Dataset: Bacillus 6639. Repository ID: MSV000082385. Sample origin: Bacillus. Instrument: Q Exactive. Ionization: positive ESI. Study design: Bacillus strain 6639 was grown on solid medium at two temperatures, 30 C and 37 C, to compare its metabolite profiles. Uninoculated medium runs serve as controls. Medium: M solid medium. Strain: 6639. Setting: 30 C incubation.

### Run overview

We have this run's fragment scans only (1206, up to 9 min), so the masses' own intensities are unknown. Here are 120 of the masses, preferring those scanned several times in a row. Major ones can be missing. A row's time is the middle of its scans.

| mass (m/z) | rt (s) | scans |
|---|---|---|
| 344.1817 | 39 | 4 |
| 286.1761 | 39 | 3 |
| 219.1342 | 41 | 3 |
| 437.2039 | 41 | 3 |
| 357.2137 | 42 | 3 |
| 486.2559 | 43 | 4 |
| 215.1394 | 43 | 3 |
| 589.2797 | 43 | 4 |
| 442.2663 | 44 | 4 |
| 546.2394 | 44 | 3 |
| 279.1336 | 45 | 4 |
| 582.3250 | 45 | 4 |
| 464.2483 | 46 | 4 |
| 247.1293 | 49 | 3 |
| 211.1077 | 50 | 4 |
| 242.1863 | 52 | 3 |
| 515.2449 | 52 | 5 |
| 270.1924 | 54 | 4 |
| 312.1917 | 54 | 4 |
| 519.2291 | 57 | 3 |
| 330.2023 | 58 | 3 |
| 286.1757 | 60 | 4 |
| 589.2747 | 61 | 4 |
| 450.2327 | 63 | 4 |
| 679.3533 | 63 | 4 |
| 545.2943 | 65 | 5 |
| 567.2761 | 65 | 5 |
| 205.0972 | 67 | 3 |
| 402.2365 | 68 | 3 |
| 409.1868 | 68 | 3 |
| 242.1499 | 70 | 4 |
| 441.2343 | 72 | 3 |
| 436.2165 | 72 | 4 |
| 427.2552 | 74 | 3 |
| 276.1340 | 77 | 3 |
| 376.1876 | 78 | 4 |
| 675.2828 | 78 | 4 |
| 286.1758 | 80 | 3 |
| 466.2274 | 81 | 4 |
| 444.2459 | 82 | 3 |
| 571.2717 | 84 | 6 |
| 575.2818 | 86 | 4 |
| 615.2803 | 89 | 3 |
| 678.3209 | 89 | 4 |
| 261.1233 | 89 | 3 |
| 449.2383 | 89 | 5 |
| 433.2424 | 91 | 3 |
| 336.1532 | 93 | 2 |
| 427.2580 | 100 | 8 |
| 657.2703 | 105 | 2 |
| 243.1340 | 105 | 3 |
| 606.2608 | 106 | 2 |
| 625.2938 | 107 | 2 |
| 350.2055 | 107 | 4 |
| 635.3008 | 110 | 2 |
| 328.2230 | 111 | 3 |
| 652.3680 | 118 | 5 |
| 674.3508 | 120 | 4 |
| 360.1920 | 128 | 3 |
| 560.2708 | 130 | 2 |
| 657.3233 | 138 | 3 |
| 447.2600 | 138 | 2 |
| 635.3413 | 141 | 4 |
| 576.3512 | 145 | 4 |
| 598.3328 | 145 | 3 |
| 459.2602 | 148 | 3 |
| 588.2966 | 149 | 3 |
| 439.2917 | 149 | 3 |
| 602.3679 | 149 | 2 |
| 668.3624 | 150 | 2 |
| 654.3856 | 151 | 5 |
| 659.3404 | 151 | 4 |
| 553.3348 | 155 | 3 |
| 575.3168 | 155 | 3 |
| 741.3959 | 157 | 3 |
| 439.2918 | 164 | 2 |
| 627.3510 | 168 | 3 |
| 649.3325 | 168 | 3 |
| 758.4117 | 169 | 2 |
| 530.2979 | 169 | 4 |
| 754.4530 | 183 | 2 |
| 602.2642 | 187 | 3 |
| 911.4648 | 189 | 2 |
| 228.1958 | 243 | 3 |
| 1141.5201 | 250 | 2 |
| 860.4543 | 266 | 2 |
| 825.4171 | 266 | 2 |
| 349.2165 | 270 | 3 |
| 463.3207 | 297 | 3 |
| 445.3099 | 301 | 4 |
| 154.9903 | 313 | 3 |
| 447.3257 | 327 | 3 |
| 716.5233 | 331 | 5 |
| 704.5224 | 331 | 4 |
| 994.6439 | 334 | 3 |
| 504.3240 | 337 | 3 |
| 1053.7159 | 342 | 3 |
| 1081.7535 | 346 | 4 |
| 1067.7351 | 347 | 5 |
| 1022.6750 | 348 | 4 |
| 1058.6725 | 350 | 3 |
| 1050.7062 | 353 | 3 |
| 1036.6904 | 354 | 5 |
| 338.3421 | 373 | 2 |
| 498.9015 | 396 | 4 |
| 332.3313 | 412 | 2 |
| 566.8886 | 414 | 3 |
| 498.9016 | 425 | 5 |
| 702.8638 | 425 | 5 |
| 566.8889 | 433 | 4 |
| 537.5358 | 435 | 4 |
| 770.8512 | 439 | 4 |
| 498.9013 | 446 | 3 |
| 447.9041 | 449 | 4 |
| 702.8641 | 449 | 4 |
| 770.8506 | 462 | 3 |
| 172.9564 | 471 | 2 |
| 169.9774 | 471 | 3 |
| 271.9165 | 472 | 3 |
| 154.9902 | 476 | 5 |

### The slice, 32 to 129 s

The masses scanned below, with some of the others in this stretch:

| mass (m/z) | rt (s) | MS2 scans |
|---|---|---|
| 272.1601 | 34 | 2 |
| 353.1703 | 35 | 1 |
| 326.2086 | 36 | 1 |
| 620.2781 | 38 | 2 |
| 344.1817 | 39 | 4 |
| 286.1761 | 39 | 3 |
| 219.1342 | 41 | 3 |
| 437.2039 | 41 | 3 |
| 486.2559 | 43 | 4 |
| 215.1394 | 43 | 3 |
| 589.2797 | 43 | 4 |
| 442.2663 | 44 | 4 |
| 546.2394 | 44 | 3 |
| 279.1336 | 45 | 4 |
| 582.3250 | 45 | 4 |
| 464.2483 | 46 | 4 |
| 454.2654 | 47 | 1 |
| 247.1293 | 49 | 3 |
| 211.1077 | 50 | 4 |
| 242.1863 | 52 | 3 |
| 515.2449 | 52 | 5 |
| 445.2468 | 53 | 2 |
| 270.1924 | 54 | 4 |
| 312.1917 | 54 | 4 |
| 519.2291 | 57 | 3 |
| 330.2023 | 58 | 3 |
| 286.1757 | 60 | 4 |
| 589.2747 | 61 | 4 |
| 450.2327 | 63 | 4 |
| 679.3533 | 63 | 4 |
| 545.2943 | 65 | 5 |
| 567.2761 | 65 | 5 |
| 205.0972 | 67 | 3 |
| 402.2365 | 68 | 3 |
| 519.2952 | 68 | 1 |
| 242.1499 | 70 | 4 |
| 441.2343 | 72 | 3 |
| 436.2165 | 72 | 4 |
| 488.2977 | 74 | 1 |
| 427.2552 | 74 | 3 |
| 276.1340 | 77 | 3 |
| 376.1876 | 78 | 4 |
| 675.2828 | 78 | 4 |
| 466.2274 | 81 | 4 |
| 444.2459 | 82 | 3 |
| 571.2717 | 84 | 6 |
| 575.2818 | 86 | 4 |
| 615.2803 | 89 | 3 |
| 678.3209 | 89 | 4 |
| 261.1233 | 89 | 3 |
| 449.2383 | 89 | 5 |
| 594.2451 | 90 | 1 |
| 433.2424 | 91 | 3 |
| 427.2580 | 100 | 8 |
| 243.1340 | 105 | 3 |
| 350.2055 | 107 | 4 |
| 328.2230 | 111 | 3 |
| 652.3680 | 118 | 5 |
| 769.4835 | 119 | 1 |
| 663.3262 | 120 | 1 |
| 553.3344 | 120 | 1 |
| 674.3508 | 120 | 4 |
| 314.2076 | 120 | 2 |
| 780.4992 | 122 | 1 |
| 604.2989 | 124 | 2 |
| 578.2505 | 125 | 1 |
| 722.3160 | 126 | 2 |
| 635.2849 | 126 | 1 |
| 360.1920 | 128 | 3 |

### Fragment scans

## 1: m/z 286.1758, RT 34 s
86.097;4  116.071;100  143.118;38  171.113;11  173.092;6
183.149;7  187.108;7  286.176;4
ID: C13H24N3O4+; most likely C13H23N3O4 as [M+H]+. No structure assigned. Likely class: Carboxylic acids and derivatives.
Peaks:
  286.176 = C13H24N3O4+ (precursor)
  187.108 = C8H15N2O3+ (C5H9NO lost)
  183.149 = C10H19N2O+ (C3H5NO3 lost)
  173.092 = C7H13N2O3+ (C6H11NO lost)
  171.113 = C8H15N2O2+ (C5H9NO2 lost)
  143.118 = C7H15N2O+ (C6H9NO3 lost)
  116.071 = C5H10NO2+ (C8H14N2O2 lost)
  86.097 = C5H12N+
Structure candidates for C13H23N3O4 [M+H]+, most likely first:
  Gly-Leu-Pro, CC(C)CC(NC(=O)CN)C(=O)N1CCCC1C(=O)O: 0.14
  Ala-Val-Pro, CC(N)C(=O)NC(C(=O)N1CCCC1C(=O)O)C(C)C: 0.09
  Gly-Ile-Pro, CCC(C)C(NC(=O)CN)C(=O)N1CCCC1C(=O)O: 0.06
  CC(C)CC(N)C(=O)NCC(=O)N1CCCC1C(=O)O: 0.06
  Val-Ala-Pro, CC(NC(=O)C(N)C(C)C)C(=O)N1CCCC1C(=O)O: 0.03
  something else: 0.62

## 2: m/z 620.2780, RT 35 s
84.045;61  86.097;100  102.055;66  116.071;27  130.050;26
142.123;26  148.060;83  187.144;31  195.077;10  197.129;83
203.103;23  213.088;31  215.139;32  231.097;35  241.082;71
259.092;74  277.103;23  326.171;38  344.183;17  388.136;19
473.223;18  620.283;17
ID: C25H42N5O13+; most likely C25H41N5O13 as [M+H]+. No structure assigned. Likely class: Polypeptides.
Peaks:
  620.283 = C25H42N5O13+ (precursor)
  388.136 = C15H22N3O9+
  344.183 = C15H26N3O6+
  326.171 = C15H24N3O5+
  277.103 = C10H17N2O7+
  259.092 = C10H15N2O6+
  241.082 = C10H13N2O5+
  215.139 = C10H19N2O3+
  213.088 = C9H13N2O4+
  203.103 = C8H15N2O4+
  197.129 = C10H17N2O2+
  195.077 = C9H11N2O3+
  187.144 = C9H19N2O2+
  148.060 = C5H10NO4+
  142.123 = C8H16NO+
  130.050 = C5H8NO3+
  116.071 = C5H10NO2+
  102.055 = C4H8NO2+
  86.097 = C5H12N+
  84.045 = C4H6NO+
Structure candidates for C25H41N5O13 [M+H]+, most likely first:
  CC(C)CC(N)C(=O)NC(C(=O)NC(CCC(=O)O)C(=O)NC(CCC(=O)O)C(=O)NC(CCC(=O)O)C(=O)O)C(C)O (in silico): 0.09
  CCC(C)C(N)C(=O)NC(C(=O)NC(CCC(=O)O)C(=O)NC(CCC(=O)O)C(=O)NC(CCC(=O)O)C(=O)O)C(C)O (in silico): 0.04
  something else: 0.87

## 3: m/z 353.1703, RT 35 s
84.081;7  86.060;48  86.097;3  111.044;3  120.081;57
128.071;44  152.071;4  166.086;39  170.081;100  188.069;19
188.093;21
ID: C17H25N2O6+; most likely C17H24N2O6 as [M+H]+. No structure assigned.
Peaks:
  188.093 = C8H14NO4+ (C9H11NO2 lost)
  170.081 = C8H12NO3+ (C9H13NO3 lost)
  166.086 = C9H12NO2+ (C8H13NO4 lost)
  128.071 = C6H10NO2+
  120.081 = C8H10N+
  86.060 = C4H8NO+
  84.081 = C5H10N+

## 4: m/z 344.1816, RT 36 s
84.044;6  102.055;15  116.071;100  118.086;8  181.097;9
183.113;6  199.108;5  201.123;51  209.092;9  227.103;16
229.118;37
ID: The ion is C15H26N3O6+. Likely class: Carboxylic acids and derivatives.
Peaks:
  229.118 = C10H17N2O4+ (C5H9NO2 lost)
  227.103 = C10H15N2O4+ (C5H11NO2 lost)
  209.092 = C10H13N2O3+ (C5H13NO3 lost)
  201.123 = C9H17N2O3+ (C6H9NO3 lost)
  199.108 = C9H15N2O3+ (C6H11NO3 lost)
  183.113 = C9H15N2O2+ (C6H11NO4 lost)
  181.097 = C9H13N2O2+ (C6H13NO4 lost)
  118.086 = C5H12NO2+
  116.071 = C5H10NO2+
  102.055 = C4H8NO2+
  84.044 = C4H6NO+

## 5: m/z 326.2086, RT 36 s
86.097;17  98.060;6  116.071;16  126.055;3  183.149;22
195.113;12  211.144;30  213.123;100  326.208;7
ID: C16H28N3O4+; most likely C16H27N3O4 as [M+H]+. No structure assigned. Likely class: Polypeptides.
Peaks:
  326.208 = C16H28N3O4+ (precursor)
  213.123 = C10H17N2O3+ (C6H11NO lost)
  211.144 = C11H19N2O2+ (C5H9NO2 lost)
  195.113 = C10H15N2O2+ (C6H13NO2 lost)
  183.149 = C10H19N2O+ (C6H9NO3 lost)
  116.071 = C5H10NO2+
  98.060 = C5H8NO+
  86.097 = C5H12N+
Structure candidates for C16H27N3O4 [M+H]+, most likely first:
  Ile-Pro-Pro, CCC(C)C(N)C(=O)N1CCCC1C(=O)N1CCCC1C(=O)O: 0.47
  Leu-Pro-Pro, CC(C)CC(N)C(=O)N1CCCC1C(=O)N1CCCC1C(=O)O: 0.32
  something else: 0.21

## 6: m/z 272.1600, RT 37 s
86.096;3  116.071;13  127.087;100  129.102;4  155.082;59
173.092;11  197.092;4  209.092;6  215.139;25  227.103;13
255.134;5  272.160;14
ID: The ion is C12H22N3O4+. Likely class: Polypeptides. Possibly formed in the source.
Peaks:
  272.160 = C12H22N3O4+ (precursor)
  255.134 = C12H19N2O4+ (NH3 lost)
  227.103 = C10H15N2O4+ (C2H7N lost)
  215.139 = C10H19N2O3+ (C2H3NO lost)
  209.092 = C10H13N2O3+
  197.092 = C9H13N2O3+ (C3H9NO lost)
  173.092 = C7H13N2O3+ (C5H9NO lost)
  155.082 = C7H11N2O2+ (C5H11NO2 lost)
  127.087 = C6H11N2O+ (C6H11NO3 lost)
  116.071 = C5H10NO2+ (C7H12N2O2 lost)

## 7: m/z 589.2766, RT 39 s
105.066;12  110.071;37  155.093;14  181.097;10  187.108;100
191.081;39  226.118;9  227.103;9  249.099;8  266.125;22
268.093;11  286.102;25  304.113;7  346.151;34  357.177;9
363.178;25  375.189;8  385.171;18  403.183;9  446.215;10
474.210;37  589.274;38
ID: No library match. No formula scored well. Fragments with one fitting formula: 110.071 C5H8N3+, 105.066 C3H9N2O2+. Commonly read as 110.071 (histidine immonium), though other structures fit.

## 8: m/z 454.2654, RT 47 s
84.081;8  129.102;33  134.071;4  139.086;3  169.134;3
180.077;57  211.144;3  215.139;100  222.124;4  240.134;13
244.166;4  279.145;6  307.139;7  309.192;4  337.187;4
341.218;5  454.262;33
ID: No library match. Formula candidates: C21H36N5O6+, score 0.12. Fragments with one fitting formula: 129.102 C6H13N2O+, 84.081 C5H10N+.

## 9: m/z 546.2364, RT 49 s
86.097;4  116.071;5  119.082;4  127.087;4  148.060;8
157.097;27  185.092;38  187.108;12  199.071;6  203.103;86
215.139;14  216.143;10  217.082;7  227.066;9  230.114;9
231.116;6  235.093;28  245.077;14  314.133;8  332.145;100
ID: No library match. No formula scored well. Fragments with one fitting formula: 157.097 C7H13N2O2+, 148.060 C5H10NO4+, 116.071 C5H10NO2+.

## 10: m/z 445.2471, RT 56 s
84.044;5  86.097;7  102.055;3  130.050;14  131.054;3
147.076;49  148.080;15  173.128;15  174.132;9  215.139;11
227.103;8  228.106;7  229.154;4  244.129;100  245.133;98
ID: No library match. No formula scored well. Fragments with one fitting formula: 173.128 C8H17N2O2+, 147.076 C5H11N2O3+, 130.050 C5H8NO3+, 86.097 C5H12N+.

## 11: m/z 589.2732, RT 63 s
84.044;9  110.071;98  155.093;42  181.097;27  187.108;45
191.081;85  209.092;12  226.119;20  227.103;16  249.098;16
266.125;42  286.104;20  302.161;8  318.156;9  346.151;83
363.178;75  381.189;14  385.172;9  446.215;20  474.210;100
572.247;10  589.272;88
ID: C26H37N8O8+; most likely C26H36N8O8 as [M+H]+. No structure assigned. This scan alone may not settle the call.
Peaks:
  589.272 = C26H37N8O8+ (precursor)
  572.247 = C26H34N7O8+ (NH3 lost)
  474.210 = C21H28N7O6+ (C5H9NO2 lost)
  446.215 = C20H28N7O5+ (C6H9NO3 lost)
  381.189 = C16H25N6O5+
  286.104 = C11H16N3O6+
  227.103 = C10H15N2O4+
  226.119 = C10H16N3O3+
  209.092 = C10H13N2O3+
  191.081 = C10H11N2O2+
  187.108 = C8H15N2O3+
  181.097 = C9H13N2O2+
  155.093 = C6H11N4O+
  110.071 = C5H8N3+
  84.044 = C4H6NO+
Structure candidates for C26H36N8O8 [M+H]+, most likely first:
  NC(=O)CCC(NC(=O)C(Cc1cnc[nH]1)NC(=O)C1CCCN1C(=O)C1CCC(=O)N1)C(=O)N1CCCC1C(=O)O (in silico): 0.10
  something else: 0.90

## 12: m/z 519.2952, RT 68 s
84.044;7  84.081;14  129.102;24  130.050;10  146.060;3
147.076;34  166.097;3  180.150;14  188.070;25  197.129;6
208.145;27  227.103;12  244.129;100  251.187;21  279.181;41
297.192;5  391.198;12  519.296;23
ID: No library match. No formula scored well. Fragments with one fitting formula: 147.076 C5H11N2O3+, 130.050 C5H8NO3+, 129.102 C6H13N2O+, 84.081 C5H10N+, 84.044 C4H6NO+.

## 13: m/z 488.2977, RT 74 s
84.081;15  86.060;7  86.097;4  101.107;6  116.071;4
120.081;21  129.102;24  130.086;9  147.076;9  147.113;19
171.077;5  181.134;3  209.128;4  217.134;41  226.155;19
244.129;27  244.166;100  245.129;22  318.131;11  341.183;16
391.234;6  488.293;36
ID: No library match. No formula scored well. Fragments with one fitting formula: 147.113 C6H15N2O2+, 147.076 C5H11N2O3+, 130.086 C6H12NO2+, 129.102 C6H13N2O+, 120.081 C8H10N+, 101.107 C5H13N2+, 86.060 C4H8NO+, 84.081 C5H10N+. Commonly read as 120.081 (phenylalanine immonium), 84.081 (lysine or pipecolate immonium), though other structures fit.

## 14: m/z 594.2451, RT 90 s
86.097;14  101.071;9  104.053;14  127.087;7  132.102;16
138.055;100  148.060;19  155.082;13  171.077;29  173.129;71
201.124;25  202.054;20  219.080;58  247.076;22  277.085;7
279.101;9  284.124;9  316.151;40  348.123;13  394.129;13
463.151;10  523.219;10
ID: C23H40N5O11S+; most likely C23H39N5O11S as [M+H]+. No structure assigned.
Peaks:
  523.219 = C21H37N3O10S+•
  348.123 = C13H22N3O6S+
  316.151 = C13H22N3O6+
  284.124 = C12H18N3O5+
  202.054 = C8H12NO3S+
  201.124 = C9H17N2O3+
  173.129 = C8H17N2O2+
  171.077 = C7H11N2O3+
  155.082 = C7H11N2O2+
  148.060 = C5H10NO4+
  138.055 = C7H8NO2+
  132.102 = C6H14NO2+
  127.087 = C6H11N2O+
  104.053 = C4H10NS+
  101.071 = C4H9N2O+
  86.097 = C5H12N+

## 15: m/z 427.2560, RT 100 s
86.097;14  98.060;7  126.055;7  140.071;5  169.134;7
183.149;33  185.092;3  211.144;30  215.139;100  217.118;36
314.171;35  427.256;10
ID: C20H35N4O6+; most likely C20H34N4O6 as [M+H]+. No structure assigned.
Peaks:
  427.256 = C20H35N4O6+ (precursor)
  314.171 = C14H24N3O5+ (C6H11NO lost)
  217.118 = C9H17N2O4+
  215.139 = C10H19N2O3+
  211.144 = C11H19N2O2+
  183.149 = C10H19N2O+
  169.134 = C9H17N2O+
  140.071 = C7H10NO2+
  126.055 = C6H8NO2+
  98.060 = C5H8NO+
  86.097 = C5H12N+

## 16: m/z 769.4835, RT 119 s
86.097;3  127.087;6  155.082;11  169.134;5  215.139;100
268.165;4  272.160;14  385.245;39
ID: Best ion formula, uncertain: C36H65N8O10+.
Peaks:
  272.160 = C12H22N3O4+
  215.139 = C10H19N2O3+
  169.134 = C9H17N2O+
  155.082 = C7H11N2O2+
  127.087 = C6H11N2O+
Structure candidates for C18H32N4O5 [2M+H]+, most likely first:
  CC(C)CC(N)C(=O)NCC(=O)N1CCCC1C(=O)NC(C(=O)O)C(C)C (in silico): 0.15
  something else: 0.85

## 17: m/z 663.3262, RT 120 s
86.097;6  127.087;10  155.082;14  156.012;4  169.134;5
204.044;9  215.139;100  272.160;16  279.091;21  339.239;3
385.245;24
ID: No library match. No formula scored well. Fragments with one fitting formula: 169.134 C9H17N2O+, 155.082 C7H11N2O2+, 127.087 C6H11N2O+, 86.097 C5H12N+.

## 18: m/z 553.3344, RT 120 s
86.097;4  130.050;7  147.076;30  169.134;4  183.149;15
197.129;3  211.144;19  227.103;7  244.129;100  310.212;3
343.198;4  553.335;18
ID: Tentatively CC(C)CC(N)C(=O)N1CCCC1C(=O)NC(C(=O)N1CCCC1C(=O)NC(CCC(N)=O)C(=O)O)C(C)C or a related isomer (C26H44N6O7, [M+H]+).
Peaks:
  553.335 = C26H45N6O7+ (precursor)
  343.198 = C15H27N4O5+
  244.129 = C10H18N3O4+
  227.103 = C10H15N2O4+
  211.144 = C11H19N2O2+
  183.149 = C10H19N2O+
  147.076 = C5H11N2O3+
  130.050 = C5H8NO3+

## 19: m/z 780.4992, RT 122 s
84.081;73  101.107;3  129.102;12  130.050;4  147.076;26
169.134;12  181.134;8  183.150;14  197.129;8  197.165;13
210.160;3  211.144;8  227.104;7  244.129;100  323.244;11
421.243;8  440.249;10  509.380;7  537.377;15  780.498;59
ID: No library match. No formula scored well. Fragments with one fitting formula: 169.134 C9H17N2O+, 147.076 C5H11N2O3+, 129.102 C6H13N2O+, 84.081 C5H10N+. Commonly read as 84.081 (lysine or pipecolate immonium), though other structures fit.

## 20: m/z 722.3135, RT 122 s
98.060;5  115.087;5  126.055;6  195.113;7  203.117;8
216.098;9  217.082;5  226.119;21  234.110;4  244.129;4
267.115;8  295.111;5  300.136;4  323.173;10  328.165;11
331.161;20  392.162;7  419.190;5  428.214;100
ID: Best ion formula, uncertain: C32H48N7O10S+.
Peaks:
  428.214 = C18H30N5O7+
  244.129 = C10H18N3O4+
  226.119 = C10H16N3O3+
  217.082 = C8H13N2O5+
  216.098 = C8H14N3O4+
  203.117 = C12H15N2O+
  195.113 = C10H15N2O2+
  126.055 = C6H8NO2+
  115.087 = C5H11N2O+
  98.060 = C5H8NO+
Structure candidates for C32H47N7O10S [M+H]+, most likely first:
  CS(=O)CCC(N)C(=O)NC(Cc1ccccc1)C(=O)N1CCCC1C(=O)N1CCCC1C(=O)NC(CCC(N)=O)C(=O)NC(CO)C(=O)O (in silico): 0.10
  something else: 0.90

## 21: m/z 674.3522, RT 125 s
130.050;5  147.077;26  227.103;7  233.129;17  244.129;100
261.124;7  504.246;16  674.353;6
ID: Tentatively CC(N)C(=O)NC(C(=O)N1CCCC1C(=O)NC(Cc1ccc(O)cc1)C(=O)N1CCCC1C(=O)NC(CCC(N)=O)C(=O)O)C(C)C or a related isomer (C32H47N7O9, [M+H]+).
Peaks:
  674.353 = C32H48N7O9+ (precursor)
  504.246 = C24H34N5O7+ (C8H14N2O2 lost)
  261.124 = C14H17N2O3+
  244.129 = C10H18N3O4+
  233.129 = C13H17N2O2+
  147.077 = C5H11N2O3+
  130.050 = C5H8NO3+

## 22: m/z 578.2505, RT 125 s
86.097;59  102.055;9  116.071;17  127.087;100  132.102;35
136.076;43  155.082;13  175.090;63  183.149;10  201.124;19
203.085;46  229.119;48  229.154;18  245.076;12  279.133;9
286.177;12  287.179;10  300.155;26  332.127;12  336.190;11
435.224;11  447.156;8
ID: Best ion formula, uncertain: C23H40N5O10S+. The call may need more than this one scan.
Peaks:
  447.156 = C17H27N4O8S+ (C6H13NO2 lost)
  332.127 = C13H22N3O5S+
  300.155 = C13H22N3O5+
  286.177 = C13H24N3O4+
  279.133 = C14H19N2O4+
  245.076 = C9H13N2O6+
  229.154 = C11H21N2O3+
  229.119 = C10H17N2O4+
  201.124 = C9H17N2O3+
  183.149 = C10H19N2O+
  175.090 = C7H15N2OS+
  155.082 = C7H11N2O2+
  136.076 = C8H10NO+
  132.102 = C6H14NO2+
  127.087 = C6H11N2O+
  116.071 = C5H10NO2+
  102.055 = C4H8NO2+
  86.097 = C5H12N+

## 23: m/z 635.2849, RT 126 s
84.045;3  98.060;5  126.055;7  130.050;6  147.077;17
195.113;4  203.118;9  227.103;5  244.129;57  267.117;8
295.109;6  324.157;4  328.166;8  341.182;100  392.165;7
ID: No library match. No formula scored well. Fragments with one fitting formula: 147.077 C5H11N2O3+, 130.050 C5H8NO3+, 126.055 C6H8NO2+.

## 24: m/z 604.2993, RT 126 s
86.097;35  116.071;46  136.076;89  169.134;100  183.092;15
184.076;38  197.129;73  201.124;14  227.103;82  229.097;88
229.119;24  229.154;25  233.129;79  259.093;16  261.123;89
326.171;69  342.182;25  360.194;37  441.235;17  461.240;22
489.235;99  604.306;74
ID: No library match. Formula candidates: C32H43N3NaO7+, score 0.10. Fragments with one fitting formula: 169.134 C9H17N2O+, 136.076 C8H10NO+, 116.071 C5H10NO2+, 86.097 C5H12N+. Commonly read as 136.076 (tyrosine immonium), 86.097 (leucine or isoleucine immonium), though other structures fit.

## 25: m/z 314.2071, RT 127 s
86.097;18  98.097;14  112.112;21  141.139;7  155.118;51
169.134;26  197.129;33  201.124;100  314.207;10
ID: C15H28N3O4+; most likely C15H27N3O4 as [M+H]+. No structure assigned. Likely class: Carboxylic acids and derivatives.
Peaks:
  314.207 = C15H28N3O4+ (precursor)
  201.124 = C9H17N2O3+ (C6H11NO lost)
  197.129 = C10H17N2O2+ (C5H11NO2 lost)
  169.134 = C9H17N2O+ (C6H11NO3 lost)
  155.118 = C8H15N2O+ (C7H13NO3 lost)
  141.139 = C8H17N2+ (C7H11NO4 lost)
  112.112 = C7H14N+
  98.097 = C6H12N+
  86.097 = C5H12N+

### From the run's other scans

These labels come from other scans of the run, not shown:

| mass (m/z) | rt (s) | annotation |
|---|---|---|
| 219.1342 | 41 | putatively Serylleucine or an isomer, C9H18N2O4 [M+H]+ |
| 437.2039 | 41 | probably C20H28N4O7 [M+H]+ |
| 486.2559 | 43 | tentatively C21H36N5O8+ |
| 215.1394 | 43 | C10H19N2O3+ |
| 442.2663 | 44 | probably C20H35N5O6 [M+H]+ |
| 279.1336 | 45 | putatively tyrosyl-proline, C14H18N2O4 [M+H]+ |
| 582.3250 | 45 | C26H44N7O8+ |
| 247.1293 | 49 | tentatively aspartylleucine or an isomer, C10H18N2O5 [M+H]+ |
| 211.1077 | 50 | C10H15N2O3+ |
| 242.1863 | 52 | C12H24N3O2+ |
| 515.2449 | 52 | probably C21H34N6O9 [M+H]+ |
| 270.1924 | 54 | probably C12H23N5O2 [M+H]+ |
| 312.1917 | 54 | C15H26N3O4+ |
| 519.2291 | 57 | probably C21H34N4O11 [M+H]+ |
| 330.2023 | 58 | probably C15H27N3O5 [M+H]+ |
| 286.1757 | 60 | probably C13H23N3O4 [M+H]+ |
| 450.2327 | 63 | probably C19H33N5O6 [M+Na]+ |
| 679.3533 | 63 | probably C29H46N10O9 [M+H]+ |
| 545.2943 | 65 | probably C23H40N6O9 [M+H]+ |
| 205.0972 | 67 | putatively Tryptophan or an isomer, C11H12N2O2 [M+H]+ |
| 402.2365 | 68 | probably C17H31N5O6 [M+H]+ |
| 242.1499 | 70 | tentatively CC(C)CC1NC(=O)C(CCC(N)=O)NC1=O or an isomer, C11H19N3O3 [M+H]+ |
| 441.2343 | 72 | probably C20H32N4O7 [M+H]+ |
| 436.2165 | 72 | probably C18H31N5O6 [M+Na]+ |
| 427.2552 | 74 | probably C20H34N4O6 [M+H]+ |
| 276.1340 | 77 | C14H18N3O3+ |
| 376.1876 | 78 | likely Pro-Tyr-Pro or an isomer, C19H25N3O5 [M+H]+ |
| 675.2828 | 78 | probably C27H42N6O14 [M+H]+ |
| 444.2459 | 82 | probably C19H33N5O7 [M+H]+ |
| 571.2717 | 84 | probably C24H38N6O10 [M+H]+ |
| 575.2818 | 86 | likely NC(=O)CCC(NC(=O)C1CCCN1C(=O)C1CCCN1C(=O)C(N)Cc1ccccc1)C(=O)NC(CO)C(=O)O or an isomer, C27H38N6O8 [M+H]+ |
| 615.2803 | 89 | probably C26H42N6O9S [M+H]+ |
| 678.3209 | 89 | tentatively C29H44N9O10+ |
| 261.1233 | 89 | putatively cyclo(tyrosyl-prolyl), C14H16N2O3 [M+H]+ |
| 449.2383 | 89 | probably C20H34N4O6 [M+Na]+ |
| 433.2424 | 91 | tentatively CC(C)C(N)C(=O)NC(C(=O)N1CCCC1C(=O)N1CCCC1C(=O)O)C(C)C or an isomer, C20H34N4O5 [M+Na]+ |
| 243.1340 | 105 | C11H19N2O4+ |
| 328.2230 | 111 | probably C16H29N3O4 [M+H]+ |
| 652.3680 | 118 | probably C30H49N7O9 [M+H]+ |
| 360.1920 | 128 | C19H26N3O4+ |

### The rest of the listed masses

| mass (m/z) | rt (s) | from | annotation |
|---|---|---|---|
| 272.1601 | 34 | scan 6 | C12H22N3O4+ |
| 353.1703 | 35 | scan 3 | probably C17H24N2O6 [M+H]+ |
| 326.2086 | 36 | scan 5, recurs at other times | probably C16H27N3O4 [M+H]+ (perhaps background, or a peak's tail) |
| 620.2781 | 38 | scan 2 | probably C25H41N5O13 [M+H]+ |
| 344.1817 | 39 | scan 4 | C15H26N3O6+ |
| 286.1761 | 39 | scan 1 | probably C13H23N3O4 [M+H]+ |
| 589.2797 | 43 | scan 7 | unassigned |
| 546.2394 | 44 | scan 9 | unassigned |
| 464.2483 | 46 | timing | probably [M+Na]+ of the molecule that gives 442.2663 (C20H35N5O6) |
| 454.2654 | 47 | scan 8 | unassigned |
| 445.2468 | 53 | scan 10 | unassigned |
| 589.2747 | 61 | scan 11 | probably C26H36N8O8 [M+H]+ |
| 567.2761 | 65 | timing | probably [M+Na]+ of the molecule that gives 545.2943 (C23H40N6O9) |
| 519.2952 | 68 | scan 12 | unassigned |
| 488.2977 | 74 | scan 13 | unassigned |
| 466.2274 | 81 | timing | probably [M+Na]+ of the molecule that gives 444.2459 (C19H33N5O7) |
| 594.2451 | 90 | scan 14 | probably C23H39N5O11S [M+H]+ |
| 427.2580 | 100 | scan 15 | probably C20H34N4O6 [M+H]+ |
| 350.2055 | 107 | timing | probably [M+Na]+ of the molecule that gives 328.2230 (C16H29N3O4) |
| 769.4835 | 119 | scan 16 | tentatively C36H65N8O10+ |
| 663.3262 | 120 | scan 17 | unassigned |
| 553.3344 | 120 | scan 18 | tentatively CC(C)CC(N)C(=O)N1CCCC1C(=O)NC(C(=O)N1CCCC1C(=O)NC(CCC(N)=O)C(=O)O)C(C)C or an isomer, C26H44N6O7 [M+H]+ |
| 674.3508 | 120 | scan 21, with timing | tentatively CC(N)C(=O)NC(C(=O)N1CCCC1C(=O)NC(Cc1ccc(O)cc1)C(=O)N1CCCC1C(=O)NC(CCC(N)=O)C(=O)O)C(C)C or an isomer, C32H47N7O9 [M+H]+, though it may just be [M+Na]+ of the molecule that gives 652.3680 (C30H49N7O9) |
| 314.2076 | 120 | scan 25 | probably C15H27N3O4 [M+H]+ |
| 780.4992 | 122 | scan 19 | unassigned |
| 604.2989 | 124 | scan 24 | unassigned |
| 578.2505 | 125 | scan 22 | tentatively C23H40N5O10S+ |
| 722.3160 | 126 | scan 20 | tentatively C32H48N7O10S+ |
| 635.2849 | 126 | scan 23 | unassigned |

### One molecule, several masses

- At 44 s, 2 masses probably come from one molecule, C20H35N5O6: 442.2663 [M+H]+ and 464.2483 [M+Na]+.
- At 65 s, 2 masses probably come from one molecule, C23H40N6O9: 545.2943 [M+H]+ and 567.2761 [M+Na]+.
- At 82 s, 2 masses probably come from one molecule, C19H33N5O7: 444.2459 [M+H]+ and 466.2274 [M+Na]+.
- At 111 s, 2 masses probably come from one molecule, C16H29N3O4: 328.2230 [M+H]+ and 350.2055 [M+Na]+.